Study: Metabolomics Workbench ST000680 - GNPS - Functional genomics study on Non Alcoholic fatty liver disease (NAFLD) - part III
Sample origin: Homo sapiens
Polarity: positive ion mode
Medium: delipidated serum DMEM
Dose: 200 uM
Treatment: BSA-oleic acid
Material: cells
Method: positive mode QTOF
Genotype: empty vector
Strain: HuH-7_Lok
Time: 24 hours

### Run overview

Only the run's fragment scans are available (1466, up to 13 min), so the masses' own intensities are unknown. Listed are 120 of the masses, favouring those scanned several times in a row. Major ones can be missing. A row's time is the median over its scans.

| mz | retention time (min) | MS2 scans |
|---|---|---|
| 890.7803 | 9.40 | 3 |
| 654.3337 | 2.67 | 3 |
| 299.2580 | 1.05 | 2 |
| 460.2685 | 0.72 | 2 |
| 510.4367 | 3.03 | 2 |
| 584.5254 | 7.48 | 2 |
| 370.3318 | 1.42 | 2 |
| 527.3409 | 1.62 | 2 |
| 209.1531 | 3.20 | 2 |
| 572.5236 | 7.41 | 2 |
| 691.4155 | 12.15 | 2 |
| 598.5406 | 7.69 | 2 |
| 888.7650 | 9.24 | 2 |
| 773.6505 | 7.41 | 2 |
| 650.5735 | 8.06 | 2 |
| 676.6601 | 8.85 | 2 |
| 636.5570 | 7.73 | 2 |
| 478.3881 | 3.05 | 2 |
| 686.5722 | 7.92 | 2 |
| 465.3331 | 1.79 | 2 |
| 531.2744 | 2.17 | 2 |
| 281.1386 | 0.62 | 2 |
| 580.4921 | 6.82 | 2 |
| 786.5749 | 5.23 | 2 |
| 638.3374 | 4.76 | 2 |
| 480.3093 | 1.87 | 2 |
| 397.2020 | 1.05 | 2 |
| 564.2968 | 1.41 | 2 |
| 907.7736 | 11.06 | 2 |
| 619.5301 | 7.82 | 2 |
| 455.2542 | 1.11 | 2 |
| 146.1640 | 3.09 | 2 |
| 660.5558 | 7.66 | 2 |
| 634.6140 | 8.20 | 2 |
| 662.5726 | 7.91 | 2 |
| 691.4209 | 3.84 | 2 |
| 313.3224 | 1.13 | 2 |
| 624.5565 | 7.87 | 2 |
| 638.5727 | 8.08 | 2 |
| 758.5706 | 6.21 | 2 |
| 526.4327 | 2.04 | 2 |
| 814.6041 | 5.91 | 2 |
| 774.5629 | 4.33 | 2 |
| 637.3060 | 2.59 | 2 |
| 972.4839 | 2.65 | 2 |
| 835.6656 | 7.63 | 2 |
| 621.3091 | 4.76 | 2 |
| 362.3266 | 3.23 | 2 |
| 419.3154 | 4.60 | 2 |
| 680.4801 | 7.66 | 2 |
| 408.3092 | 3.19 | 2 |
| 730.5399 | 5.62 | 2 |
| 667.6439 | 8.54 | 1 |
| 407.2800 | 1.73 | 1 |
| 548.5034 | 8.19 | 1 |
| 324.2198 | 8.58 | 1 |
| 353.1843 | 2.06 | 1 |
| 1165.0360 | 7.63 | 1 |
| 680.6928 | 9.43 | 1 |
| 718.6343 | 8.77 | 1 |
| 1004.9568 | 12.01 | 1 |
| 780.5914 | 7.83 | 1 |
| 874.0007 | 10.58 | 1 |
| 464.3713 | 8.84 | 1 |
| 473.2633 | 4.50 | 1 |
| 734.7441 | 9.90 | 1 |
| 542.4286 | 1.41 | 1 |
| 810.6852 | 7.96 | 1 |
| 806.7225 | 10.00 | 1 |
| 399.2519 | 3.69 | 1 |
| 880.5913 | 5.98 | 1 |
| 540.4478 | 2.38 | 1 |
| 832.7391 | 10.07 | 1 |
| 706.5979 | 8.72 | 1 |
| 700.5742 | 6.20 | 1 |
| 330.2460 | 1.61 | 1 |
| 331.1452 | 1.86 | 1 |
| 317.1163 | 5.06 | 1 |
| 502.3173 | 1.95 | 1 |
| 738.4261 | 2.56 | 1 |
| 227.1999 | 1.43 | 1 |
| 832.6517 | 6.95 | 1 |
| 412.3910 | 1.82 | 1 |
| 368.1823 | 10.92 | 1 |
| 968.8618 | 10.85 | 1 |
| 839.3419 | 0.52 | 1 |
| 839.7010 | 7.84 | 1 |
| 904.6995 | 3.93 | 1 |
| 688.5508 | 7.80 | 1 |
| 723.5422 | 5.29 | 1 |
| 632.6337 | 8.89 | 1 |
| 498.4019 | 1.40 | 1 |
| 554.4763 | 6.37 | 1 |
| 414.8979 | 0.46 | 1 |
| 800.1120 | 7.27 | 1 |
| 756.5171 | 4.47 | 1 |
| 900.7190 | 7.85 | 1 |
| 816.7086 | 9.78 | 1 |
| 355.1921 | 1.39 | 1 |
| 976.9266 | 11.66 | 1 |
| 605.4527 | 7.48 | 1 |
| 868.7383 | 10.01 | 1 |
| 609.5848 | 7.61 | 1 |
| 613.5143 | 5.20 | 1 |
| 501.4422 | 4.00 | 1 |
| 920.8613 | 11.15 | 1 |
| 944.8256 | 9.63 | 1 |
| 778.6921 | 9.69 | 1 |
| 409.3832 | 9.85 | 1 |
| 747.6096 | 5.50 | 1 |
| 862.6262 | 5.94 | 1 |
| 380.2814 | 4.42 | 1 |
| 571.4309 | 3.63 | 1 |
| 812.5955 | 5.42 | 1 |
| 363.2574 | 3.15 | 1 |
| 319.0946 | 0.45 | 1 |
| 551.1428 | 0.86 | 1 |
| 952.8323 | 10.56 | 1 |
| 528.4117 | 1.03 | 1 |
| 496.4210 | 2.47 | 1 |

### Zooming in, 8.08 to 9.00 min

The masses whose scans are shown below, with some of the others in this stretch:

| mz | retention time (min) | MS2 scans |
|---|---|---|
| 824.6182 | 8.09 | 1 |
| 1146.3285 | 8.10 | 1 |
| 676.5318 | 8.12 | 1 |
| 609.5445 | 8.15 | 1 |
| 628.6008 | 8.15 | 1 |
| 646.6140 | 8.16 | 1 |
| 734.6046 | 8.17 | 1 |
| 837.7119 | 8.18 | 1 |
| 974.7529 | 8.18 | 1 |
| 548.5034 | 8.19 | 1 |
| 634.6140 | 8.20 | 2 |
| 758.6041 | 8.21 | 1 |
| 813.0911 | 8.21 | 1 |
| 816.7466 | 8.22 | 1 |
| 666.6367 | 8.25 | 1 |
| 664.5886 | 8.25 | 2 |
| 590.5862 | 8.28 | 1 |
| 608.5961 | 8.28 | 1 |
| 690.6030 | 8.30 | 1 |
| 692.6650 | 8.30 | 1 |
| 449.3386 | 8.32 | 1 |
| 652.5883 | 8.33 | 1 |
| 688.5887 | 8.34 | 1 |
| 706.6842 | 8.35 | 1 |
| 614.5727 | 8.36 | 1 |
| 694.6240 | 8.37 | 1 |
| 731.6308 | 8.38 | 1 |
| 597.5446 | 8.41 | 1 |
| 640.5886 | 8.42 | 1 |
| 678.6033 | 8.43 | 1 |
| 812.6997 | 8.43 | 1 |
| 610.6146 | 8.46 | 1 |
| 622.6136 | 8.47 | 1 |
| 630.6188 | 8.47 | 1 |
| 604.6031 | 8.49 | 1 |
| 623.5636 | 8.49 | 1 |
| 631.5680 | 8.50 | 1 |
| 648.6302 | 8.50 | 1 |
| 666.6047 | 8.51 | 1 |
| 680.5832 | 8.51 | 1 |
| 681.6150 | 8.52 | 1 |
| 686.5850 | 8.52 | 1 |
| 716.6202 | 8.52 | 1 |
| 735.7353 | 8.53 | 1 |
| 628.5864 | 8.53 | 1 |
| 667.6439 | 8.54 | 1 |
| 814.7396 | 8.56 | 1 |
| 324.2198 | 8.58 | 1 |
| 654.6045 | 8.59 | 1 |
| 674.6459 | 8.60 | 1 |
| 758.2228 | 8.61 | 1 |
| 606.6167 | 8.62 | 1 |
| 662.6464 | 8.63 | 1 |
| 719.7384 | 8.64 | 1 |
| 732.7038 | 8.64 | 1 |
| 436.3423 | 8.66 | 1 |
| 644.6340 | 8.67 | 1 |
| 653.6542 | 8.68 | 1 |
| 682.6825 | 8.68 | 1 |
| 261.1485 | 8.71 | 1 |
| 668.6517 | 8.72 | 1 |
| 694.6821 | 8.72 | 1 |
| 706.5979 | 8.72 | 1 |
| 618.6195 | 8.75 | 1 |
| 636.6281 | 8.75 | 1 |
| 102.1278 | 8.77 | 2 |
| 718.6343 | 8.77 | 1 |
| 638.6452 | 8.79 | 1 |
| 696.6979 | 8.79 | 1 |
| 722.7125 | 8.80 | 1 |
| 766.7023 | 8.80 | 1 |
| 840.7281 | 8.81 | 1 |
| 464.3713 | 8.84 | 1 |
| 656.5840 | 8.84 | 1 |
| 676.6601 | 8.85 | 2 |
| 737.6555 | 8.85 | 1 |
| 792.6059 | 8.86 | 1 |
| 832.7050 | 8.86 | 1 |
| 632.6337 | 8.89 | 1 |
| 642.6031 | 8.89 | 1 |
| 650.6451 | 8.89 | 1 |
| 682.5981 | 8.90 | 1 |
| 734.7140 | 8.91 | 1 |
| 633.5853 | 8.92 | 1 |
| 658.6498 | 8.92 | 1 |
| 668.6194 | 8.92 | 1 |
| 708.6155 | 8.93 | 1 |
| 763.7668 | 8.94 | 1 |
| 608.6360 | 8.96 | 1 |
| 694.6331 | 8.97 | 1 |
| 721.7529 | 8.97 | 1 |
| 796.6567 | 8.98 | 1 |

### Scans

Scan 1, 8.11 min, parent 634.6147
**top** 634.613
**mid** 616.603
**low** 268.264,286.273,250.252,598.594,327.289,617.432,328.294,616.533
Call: Formula only (level 4): C41H79NO3, [M+H]+.
Annotated peaks: 634.613 = precursor; 616.603 = C41H78NO2+; 598.594 = C41H76NO+; 327.289 = C20H39O3+; 286.273 = C17H36NO2+; 268.264 = C17H34NO+; 250.252 = C17H32N+

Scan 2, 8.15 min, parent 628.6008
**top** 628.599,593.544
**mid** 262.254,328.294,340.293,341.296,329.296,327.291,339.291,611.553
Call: Ion formula probably C42H78NO2+. Another ion of the same compound would help confirm this. Much of the strong signal is not assigned to this ion.

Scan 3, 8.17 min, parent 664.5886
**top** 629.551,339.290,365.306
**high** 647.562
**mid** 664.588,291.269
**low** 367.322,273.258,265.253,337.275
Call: Level 3: DG 18:1_20:2 | C41H74O5 | [M+NH4]+.
Annotated peaks: 664.588 = precursor; 647.562 = C41H75O5+; 629.551 = C41H73O4+; 367.322 = C23H43O3+; 365.306 = C23H41O3+; 339.290 = C21H39O3+; 291.269 = C20H35O+

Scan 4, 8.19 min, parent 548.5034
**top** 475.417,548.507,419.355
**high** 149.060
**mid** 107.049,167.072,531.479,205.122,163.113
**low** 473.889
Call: Likely Irganox 1076, CCCCCCCCCCCCCCCCCCOC(=O)CCc1cc(C(C)(C)C)c(O)c(C(C)(C)C)c1 or a close isomer (C35H62O3, [M+NH4]+). Confidence 0.77. Likely class: Fatty Acyls.
Annotated peaks: 548.507 = precursor; 531.479 = C35H63O3+; 475.417 = C31H55O3+; 205.122 = C13H17O2+; 163.113 = C11H15O+; 149.060 = C9H9O2+; 107.049 = C7H7O+

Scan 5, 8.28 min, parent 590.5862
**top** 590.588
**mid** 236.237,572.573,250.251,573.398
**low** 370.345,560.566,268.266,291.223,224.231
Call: Ion formula probably C39H76NO2+. A better scan would help confirm this.

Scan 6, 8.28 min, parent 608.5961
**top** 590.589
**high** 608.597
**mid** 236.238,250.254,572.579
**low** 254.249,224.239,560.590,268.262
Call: Tentatively the lipid Cer 39:1;O2 (C39H77NO3, [M+H]+). Confidence 0.62.
Annotated peaks: 608.597 = precursor; 590.589 = C39H76NO2+; 572.579 = C39H74NO+; 250.254 = C17H32N+; 236.238 = C16H30N+

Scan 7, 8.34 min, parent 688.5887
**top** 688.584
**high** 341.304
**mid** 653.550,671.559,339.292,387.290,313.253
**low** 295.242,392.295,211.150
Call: The fragments point to diacylglycerol: DG 18:0_22:5, C43H74O5, [M+NH4]+.
Annotated peaks: 688.584 = precursor; 671.559 = C43H75O5+; 653.550 = C43H73O4+; 387.290 = C25H39O3+; 341.304 = C21H41O3+; 339.292 = C24H37N+•; 313.253 = C22H33O+; 295.242 = C22H31+

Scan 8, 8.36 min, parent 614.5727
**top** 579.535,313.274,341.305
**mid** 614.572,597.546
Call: diacylglycerol; DG 16:0_18:0; C37H72O5; [M+NH4]+.
Annotated peaks: 614.572 = precursor; 597.546 = C37H73O5+; 579.535 = C37H71O4+; 341.305 = C21H41O3+; 313.274 = C19H37O3+

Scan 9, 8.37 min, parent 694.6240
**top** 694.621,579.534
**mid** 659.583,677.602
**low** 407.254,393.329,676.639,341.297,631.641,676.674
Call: Likely inorganic or metal-containing ion. Confidence 0.80.

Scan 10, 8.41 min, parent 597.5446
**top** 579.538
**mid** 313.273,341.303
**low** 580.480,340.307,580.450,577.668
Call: Appears at about the same time as scan 8, and together they fit one molecule, C37H72O5, as [M+NH4]+ there and [M+H]+ here. So this ion is probably C37H73O5+.
Annotated peaks: 579.538 = C37H71O4+; 313.273 = C19H37O3+

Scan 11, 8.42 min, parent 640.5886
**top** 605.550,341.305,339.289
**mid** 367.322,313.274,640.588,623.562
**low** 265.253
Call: Level 3: DG 36:1 | C39H74O5 | [M+NH4]+.
Annotated peaks: 640.588 = precursor; 623.562 = C39H75O5+; 605.550 = C39H73O4+; 367.322 = C23H43O3+; 341.305 = C21H41O3+; 339.289 = C21H39O3+; 313.274 = C19H37O3+

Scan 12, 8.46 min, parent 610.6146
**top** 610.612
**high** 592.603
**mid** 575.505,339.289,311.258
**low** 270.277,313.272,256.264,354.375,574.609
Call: Tentatively the lipid Cer 39:0;O2 (C39H79NO3, [M+H]+). Confidence 0.92.
Annotated peaks: 610.612 = precursor; 592.603 = C39H78NO2+; 354.375 = C23H48NO+; 313.272 = C19H37O3+; 311.258 = C19H35O3+; 256.264 = C16H34NO+

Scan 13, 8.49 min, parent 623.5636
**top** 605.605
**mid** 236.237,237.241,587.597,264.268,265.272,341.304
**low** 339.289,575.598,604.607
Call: Elutes with scan 11, and together they fit one molecule, C39H74O5, as [M+NH4]+ there and [M+H]+ here. The ion is then C39H75O5+.

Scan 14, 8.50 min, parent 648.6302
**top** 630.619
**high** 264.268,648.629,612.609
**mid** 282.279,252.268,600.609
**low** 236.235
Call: [M+H]+ of Cer 18:1;O2/24:1, C42H81NO3 (rule-based lipid annotation).
Annotated peaks: 648.629 = precursor; 630.619 = C42H80NO2+; 612.609 = C42H78NO+; 600.609 = C41H78NO+; 282.279 = C18H36NO+; 264.268 = C18H34N+; 252.268 = C17H34N+

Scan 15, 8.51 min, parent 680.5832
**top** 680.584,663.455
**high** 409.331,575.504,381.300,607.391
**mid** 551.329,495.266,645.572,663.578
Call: Ion formula C41H78NO6+; adduct and structure open.

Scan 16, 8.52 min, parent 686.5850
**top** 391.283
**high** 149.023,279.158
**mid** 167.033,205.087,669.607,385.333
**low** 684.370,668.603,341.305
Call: Appears at about the same time as scan 14, and the two masses fit one molecule, C42H81NO3, as [M+H]+ there and [M+K]+ here. Probably Cer 42:2;O2, C42H81NO3, as [M+K]+. Another ion of the same compound would help confirm this. Confidence 0.90.

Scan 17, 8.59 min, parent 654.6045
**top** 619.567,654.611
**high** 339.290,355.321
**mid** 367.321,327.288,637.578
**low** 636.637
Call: Level 3: DG 18:1_19:0 | C40H76O5 | [M+NH4]+.
Annotated peaks: 637.578 = C40H77O5+; 619.567 = C40H75O4+; 367.321 = C23H43O3+; 355.321 = C22H43O3+; 339.290 = C21H39O3+; 327.288 = C20H39O3+

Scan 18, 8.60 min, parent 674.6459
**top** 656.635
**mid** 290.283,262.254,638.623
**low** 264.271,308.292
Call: Tentatively the lipid Cer 44:3;O2 (C44H83NO3, [M+H]+). Confidence 0.54.
Annotated peaks: 656.635 = C44H82NO2+; 638.623 = C44H80NO+; 290.283 = C20H36N+; 262.254 = C18H32N+

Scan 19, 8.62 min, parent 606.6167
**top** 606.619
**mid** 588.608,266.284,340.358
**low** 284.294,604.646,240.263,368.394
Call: Ion formula C40H80NO2+; adduct and structure open. Confidence 1.00. Likely class: Sphingolipids.
Annotated peaks: 606.619 = precursor; 588.608 = C40H78NO+; 340.358 = C22H46NO+; 284.294 = C18H38NO+; 266.284 = C18H36N+

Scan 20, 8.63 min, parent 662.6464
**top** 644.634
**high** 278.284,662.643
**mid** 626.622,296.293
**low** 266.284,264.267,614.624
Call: Tentatively the lipid Cer 43:2;O2 (C43H83NO3, [M+H]+). Confidence 0.59.
Annotated peaks: 662.643 = precursor; 644.634 = C43H82NO2+; 626.622 = C43H80NO+; 296.293 = C19H38NO+; 278.284 = C19H36N+

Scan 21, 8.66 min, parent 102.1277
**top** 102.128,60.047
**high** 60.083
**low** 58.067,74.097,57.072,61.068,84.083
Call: Ion formula probably C6H16N+.

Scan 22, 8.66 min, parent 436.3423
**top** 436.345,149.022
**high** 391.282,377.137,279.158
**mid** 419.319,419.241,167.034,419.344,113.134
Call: Ion formula probably C26H46NO4+. Another ion of the same compound would help confirm this.

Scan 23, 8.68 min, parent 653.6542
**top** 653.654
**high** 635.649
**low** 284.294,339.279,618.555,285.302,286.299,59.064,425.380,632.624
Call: Ion formula probably C41H85N2O3+. Another ion of the same compound would help confirm this.

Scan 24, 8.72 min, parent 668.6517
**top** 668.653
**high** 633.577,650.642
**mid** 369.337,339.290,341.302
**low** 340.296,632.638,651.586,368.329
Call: Ion formula C42H86NO4+; adduct and structure open.

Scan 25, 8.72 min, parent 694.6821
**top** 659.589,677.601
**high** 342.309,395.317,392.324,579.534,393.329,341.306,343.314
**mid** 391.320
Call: Likely inorganic or metal-containing ion. A better scan would help confirm this. Confidence 0.78.

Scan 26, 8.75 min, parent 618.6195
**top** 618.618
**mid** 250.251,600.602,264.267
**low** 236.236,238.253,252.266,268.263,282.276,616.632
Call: Ion formula probably C41H80NO2+. A better scan would help confirm this.

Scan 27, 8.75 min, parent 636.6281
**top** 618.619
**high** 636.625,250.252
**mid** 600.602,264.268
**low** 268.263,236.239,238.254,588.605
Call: Tentatively the lipid Cer 41:1;O2 (C41H81NO3, [M+H]+). Confidence 0.54.
Annotated peaks: 636.625 = precursor; 618.619 = C41H80NO2+; 268.263 = C17H34NO+; 264.268 = C18H34N+; 250.252 = C17H32N+

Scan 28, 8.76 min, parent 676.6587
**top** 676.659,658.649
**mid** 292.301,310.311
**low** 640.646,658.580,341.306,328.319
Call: Tentatively the lipid Cer 44:2;O2 (C44H85NO3, [M+H]+). Confidence 0.97.
Annotated peaks: 676.659 = precursor; 658.649 = C44H84NO2+; 310.311 = C20H40NO+; 292.301 = C20H38N+

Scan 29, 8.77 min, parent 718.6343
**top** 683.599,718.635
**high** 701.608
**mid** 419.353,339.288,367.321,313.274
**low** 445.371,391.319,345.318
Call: Ion formula probably C45H84NO5+.
Annotated peaks: 718.635 = precursor; 701.608 = C45H81O5+; 683.599 = C45H79O4+; 419.353 = C27H47O3+; 391.319 = C25H43O3+; 367.321 = C23H43O3+; 339.288 = C21H39O3+; 313.274 = C19H37O3+

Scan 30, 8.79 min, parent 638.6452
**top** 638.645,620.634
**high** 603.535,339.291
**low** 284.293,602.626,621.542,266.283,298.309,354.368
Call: Ion C41H84NO3+, likely [M+H]+ of C41H83NO3; structure open. Confidence 0.99. Likely class: Sphingolipids.
Annotated peaks: 638.645 = precursor; 620.634 = C41H82NO2+; 602.626 = C41H80NO+; 339.291 = C21H39O3+; 284.293 = C18H38NO+

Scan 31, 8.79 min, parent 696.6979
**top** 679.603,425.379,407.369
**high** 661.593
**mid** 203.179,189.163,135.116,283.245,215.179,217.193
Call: Formula: undetermined. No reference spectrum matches.

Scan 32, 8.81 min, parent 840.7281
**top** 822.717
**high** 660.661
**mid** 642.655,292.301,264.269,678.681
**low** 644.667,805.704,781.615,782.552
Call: Ion C50H98NO8+, likely [M+H]+ of C50H97NO8; structure open. Confidence 0.99. Likely class: Sphingolipids.
Annotated peaks: 822.717 = C50H96NO7+; 642.655 = C44H84NO+; 292.301 = C20H38N+; 264.269 = C18H34N+

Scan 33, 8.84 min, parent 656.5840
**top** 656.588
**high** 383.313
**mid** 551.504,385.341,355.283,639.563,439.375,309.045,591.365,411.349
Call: Lipid: TG 36:0 (C39H74O6, [M+NH4]+).
Annotated peaks: 656.588 = precursor; 551.504 = C35H67O4+; 411.349 = C25H47O4+; 355.283 = C21H39O4+

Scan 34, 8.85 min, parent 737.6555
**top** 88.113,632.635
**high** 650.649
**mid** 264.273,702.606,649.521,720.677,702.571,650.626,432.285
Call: Fragments with one fitting formula: 88.113 C5H14N+. Tentative formulas, best first: C48H85N2O3+ 0.15. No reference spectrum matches.

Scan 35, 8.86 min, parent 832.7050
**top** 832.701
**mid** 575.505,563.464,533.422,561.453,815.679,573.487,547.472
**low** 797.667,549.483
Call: Ion formula probably C51H94NO7+. Confidence 0.59.
Annotated peaks: 832.701 = precursor; 815.679 = C51H91O7+; 797.667 = C51H89O6+; 575.505 = C37H67O4+; 573.487 = C37H65O4+; 563.464 = C35H63O5+; 561.453 = C35H61O5+; 547.472 = C35H63O4+; 533.422 = C33H57O5+

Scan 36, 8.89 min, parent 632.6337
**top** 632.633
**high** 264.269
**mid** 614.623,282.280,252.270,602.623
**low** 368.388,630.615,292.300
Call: Ion formula C42H82NO2+; adduct and structure open. Confidence 1.00. Likely class: Sphingolipids.
Annotated peaks: 632.633 = precursor; 614.623 = C42H80NO+; 602.623 = C41H80NO+; 368.388 = C24H50NO+; 282.280 = C18H36NO+; 264.269 = C18H34N+; 252.270 = C17H34N+

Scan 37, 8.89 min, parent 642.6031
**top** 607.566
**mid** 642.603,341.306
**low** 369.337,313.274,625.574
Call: Ion formula probably C39H80NO5+.
Annotated peaks: 642.603 = precursor; 607.566 = C39H75O4+; 369.337 = C23H45O3+; 341.306 = C21H41O3+; 313.274 = C19H37O3+

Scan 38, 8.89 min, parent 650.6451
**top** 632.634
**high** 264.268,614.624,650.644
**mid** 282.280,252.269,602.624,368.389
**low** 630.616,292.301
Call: Lipid: Cer 18:1;O2/24:0 (C42H83NO3, [M+H]+). Double-bond positions are not determined.
Annotated peaks: 650.644 = precursor; 632.634 = C42H82NO2+; 614.624 = C42H80NO+; 602.624 = C41H80NO+; 368.389 = C24H50NO+; 282.280 = C18H36NO+; 264.268 = C18H34N+; 252.269 = C17H34N+

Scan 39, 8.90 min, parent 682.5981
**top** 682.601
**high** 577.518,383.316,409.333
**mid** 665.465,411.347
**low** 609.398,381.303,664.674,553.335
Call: Lipid: TG 38:1 (C41H76O6, [M+NH4]+).
Annotated peaks: 682.601 = precursor; 577.518 = C37H69O4+; 411.347 = C25H47O4+; 409.333 = C25H45O4+; 383.316 = C23H43O4+

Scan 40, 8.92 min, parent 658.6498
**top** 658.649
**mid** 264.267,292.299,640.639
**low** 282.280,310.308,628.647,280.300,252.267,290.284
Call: Elutes with scan 28, and together they fit one molecule, C44H85NO3, as [M+H]+ there and [M+H-H2O]+ here. So this ion is probably C44H84NO2+.
Annotated peaks: 658.649 = precursor; 640.639 = C44H82NO+; 292.299 = C20H38N+; 290.284 = C20H36N+; 282.280 = C18H36NO+; 280.300 = C19H38N+

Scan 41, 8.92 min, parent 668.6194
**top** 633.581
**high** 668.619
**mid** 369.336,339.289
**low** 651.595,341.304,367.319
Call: diacylglycerol; DG 18:1_20:0; C41H78O5; [M+NH4]+.
Annotated peaks: 668.619 = precursor; 651.595 = C41H79O5+; 633.581 = C41H77O4+; 369.336 = C23H45O3+; 339.289 = C21H39O3+

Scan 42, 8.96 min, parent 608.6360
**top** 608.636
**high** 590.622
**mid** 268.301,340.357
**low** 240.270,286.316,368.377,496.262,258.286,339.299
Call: Tentative formulas, best first: C40H82NO2+ 0.93. Top candidate: [M+H]+ of C40H81NO2. Under C40H82NO2+: fragment formulas: 590.622 C40H80NO+, 340.357 C22H46NO+, 268.301 C18H38N+. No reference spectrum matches.

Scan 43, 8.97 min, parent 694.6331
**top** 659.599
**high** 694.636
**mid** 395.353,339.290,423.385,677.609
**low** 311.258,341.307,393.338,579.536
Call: Ion C43H84NO5+, likely [M+NH4]+ of C43H80O5; structure open. Confidence 0.99. Likely class: Glycerolipids.
Annotated peaks: 694.636 = precursor; 677.609 = C43H81O5+; 659.599 = C43H79O4+; 423.385 = C27H51O3+; 395.353 = C25H47O3+; 341.307 = C21H41O3+; 339.290 = C21H39O3+; 311.258 = C19H35O3+

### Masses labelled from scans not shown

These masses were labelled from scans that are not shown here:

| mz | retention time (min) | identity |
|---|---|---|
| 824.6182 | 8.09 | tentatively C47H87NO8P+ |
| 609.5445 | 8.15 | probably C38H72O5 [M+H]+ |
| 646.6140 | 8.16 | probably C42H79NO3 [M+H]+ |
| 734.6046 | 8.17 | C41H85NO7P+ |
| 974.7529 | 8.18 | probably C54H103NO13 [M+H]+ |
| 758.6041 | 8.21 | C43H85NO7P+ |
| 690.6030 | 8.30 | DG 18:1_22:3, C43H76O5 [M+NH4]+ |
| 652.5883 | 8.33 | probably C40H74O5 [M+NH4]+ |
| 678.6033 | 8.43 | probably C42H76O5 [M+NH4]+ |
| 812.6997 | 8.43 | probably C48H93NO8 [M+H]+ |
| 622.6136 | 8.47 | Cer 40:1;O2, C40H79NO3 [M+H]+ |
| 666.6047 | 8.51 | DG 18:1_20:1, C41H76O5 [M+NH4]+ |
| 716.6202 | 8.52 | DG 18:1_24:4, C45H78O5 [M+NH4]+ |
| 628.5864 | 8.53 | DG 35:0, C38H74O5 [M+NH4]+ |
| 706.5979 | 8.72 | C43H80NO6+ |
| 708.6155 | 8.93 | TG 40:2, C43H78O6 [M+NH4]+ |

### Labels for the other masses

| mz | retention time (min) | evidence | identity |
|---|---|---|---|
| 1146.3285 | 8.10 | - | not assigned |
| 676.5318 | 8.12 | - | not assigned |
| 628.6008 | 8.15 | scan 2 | tentatively C42H78NO2+ (the spectrum may be mixed) |
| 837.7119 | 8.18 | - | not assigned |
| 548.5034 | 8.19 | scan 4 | likely Irganox 1076 or an isomer, C35H62O3 [M+NH4]+, usually a lab contaminant |
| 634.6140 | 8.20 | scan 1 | probably C41H79NO3 [M+H]+ |
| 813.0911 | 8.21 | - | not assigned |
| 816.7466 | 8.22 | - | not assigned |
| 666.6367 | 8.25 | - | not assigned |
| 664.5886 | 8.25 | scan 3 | DG 18:1_20:2, C41H74O5 [M+NH4]+ |
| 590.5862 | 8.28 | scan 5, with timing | probably [M+H-H2O]+ of the molecule that gives 608.5961 (tentatively Cer 39:1;O2) |
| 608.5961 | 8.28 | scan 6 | tentatively Cer 39:1;O2, C39H77NO3 [M+H]+ |
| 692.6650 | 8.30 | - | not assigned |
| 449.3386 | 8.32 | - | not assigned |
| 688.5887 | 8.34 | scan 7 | DG 18:0_22:5, C43H74O5 [M+NH4]+ |
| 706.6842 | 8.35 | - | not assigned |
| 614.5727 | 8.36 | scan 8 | DG 16:0_18:0, C37H72O5 [M+NH4]+ |
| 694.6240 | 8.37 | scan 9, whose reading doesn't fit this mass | not assigned |
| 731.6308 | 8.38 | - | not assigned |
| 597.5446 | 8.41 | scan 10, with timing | probably [M+H]+ of the molecule that gives 614.5727 (DG 16:0_18:0) |
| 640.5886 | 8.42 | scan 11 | DG 36:1, C39H74O5 [M+NH4]+ |
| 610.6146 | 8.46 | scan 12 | tentatively Cer 39:0;O2, C39H79NO3 [M+H]+ |
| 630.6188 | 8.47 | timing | probably [M+H-H2O]+ of the molecule that gives 648.6302 (Cer 18:1;O2/24:1) |
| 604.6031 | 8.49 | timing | probably [M+H-H2O]+ of the molecule that gives 622.6136 (Cer 40:1;O2) |
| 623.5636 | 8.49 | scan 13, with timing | probably [M+H]+ of the molecule that gives 640.5886 (DG 36:1) |
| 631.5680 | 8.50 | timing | probably [M+H-H2O]+ of the molecule that gives 666.6047 (DG 18:1_20:1) |
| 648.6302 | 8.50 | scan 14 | Cer 18:1;O2/24:1, C42H81NO3 [M+H]+ |
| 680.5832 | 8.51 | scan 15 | probably C41H78NO6+ |
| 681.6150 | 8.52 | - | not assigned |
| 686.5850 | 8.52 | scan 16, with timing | probably [M+K]+ of the molecule that gives 648.6302 (Cer 18:1;O2/24:1) |
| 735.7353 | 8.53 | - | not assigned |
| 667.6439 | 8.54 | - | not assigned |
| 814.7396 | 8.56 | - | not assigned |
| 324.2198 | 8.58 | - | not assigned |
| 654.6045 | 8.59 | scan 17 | DG 18:1_19:0, C40H76O5 [M+NH4]+ |
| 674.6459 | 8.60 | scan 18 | tentatively Cer 44:3;O2, C44H83NO3 [M+H]+ |
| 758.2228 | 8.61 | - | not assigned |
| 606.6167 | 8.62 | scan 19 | C40H80NO2+ |
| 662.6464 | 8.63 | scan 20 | tentatively Cer 43:2;O2, C43H83NO3 [M+H]+ |
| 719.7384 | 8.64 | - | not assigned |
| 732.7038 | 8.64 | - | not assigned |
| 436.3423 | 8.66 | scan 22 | tentatively C26H46NO4+ |
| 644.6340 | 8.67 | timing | probably [M+H-H2O]+ of the molecule that gives 662.6464 (tentatively Cer 43:2;O2) |
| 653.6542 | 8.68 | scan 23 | tentatively C41H85N2O3+ |
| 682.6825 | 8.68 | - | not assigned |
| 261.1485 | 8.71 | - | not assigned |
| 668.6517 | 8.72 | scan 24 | probably C42H86NO4+ |
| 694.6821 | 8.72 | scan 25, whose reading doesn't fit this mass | not assigned |
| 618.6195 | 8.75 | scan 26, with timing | probably [M+H-H2O]+ of the molecule that gives 636.6281 (tentatively Cer 41:1;O2) |
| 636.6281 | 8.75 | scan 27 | tentatively Cer 41:1;O2, C41H81NO3 [M+H]+ |
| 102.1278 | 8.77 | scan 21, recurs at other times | tentatively C6H16N+ (perhaps background, or a peak's tail) |
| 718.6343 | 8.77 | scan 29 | tentatively C45H84NO5+ |
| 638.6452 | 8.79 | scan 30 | probably C41H83NO3 [M+H]+ |
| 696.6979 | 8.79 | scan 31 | not assigned |
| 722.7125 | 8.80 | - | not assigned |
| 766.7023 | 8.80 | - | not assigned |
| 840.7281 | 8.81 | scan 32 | probably C50H97NO8 [M+H]+ |
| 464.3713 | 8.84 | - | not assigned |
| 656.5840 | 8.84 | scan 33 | TG 36:0, C39H74O6 [M+NH4]+ |
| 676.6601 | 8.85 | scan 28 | tentatively Cer 44:2;O2, C44H85NO3 [M+H]+ |
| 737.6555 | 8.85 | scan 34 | not assigned |
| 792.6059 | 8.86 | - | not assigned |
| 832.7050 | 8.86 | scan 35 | tentatively C51H94NO7+ |
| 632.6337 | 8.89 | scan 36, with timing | probably [M+H-H2O]+ of the molecule that gives 650.6451 (Cer 18:1;O2/24:0) |
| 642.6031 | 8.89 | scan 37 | tentatively C39H80NO5+ |
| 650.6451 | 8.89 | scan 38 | Cer 18:1;O2/24:0, C42H83NO3 [M+H]+ |
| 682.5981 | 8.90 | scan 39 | TG 38:1, C41H76O6 [M+NH4]+ |
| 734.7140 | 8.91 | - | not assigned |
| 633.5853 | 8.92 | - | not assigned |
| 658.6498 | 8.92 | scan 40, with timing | probably [M+H-H2O]+ of the molecule that gives 676.6601 (tentatively Cer 44:2;O2) |
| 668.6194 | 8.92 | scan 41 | DG 18:1_20:0, C41H78O5 [M+NH4]+ |
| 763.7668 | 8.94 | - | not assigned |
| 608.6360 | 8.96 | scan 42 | not assigned |
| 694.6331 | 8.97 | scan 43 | probably C43H80O5 [M+NH4]+ |
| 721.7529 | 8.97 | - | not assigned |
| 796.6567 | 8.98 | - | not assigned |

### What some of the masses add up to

- At 8.28 min, 2 masses probably come from one molecule, tentatively Cer 39:1;O2 (C39H77NO3): 608.5961 [M+H]+ and 590.5862 [M+H-H2O]+.
- At 8.36 min, 2 masses probably come from one molecule, DG 16:0_18:0 (C37H72O5): 614.5727 [M+NH4]+ and 597.5446 [M+H]+.
- At 8.42 min, 2 masses probably come from one molecule, DG 36:1 (C39H74O5): 640.5886 [M+NH4]+ and 623.5636 [M+H]+.
- At 8.47 min, 2 masses probably come from one molecule, Cer 40:1;O2 (C40H79NO3): 622.6136 [M+H]+ and 604.6031 [M+H-H2O]+.
- At 8.50 min, 3 masses probably come from one molecule, Cer 18:1;O2/24:1 (C42H81NO3): 648.6302 [M+H]+, 686.5850 [M+K]+ and 630.6188 [M+H-H2O]+.
- At 8.51 min, 2 masses probably come from one molecule, DG 18:1_20:1 (C41H76O5): 666.6047 [M+NH4]+ and 631.5680 [M+H-H2O]+.
- At 8.63 min, 2 masses probably come from one molecule, tentatively Cer 43:2;O2 (C43H83NO3): 662.6464 [M+H]+ and 644.6340 [M+H-H2O]+.
- At 8.75 min, 2 masses probably come from one molecule, tentatively Cer 41:1;O2 (C41H81NO3): 636.6281 [M+H]+ and 618.6195 [M+H-H2O]+.
- At 8.85 min, 2 masses probably come from one molecule, tentatively Cer 44:2;O2 (C44H85NO3): 676.6601 [M+H]+ and 658.6498 [M+H-H2O]+.
- At 8.89 min, 2 masses probably come from one molecule, Cer 18:1;O2/24:0 (C42H83NO3): 650.6451 [M+H]+ and 632.6337 [M+H-H2O]+.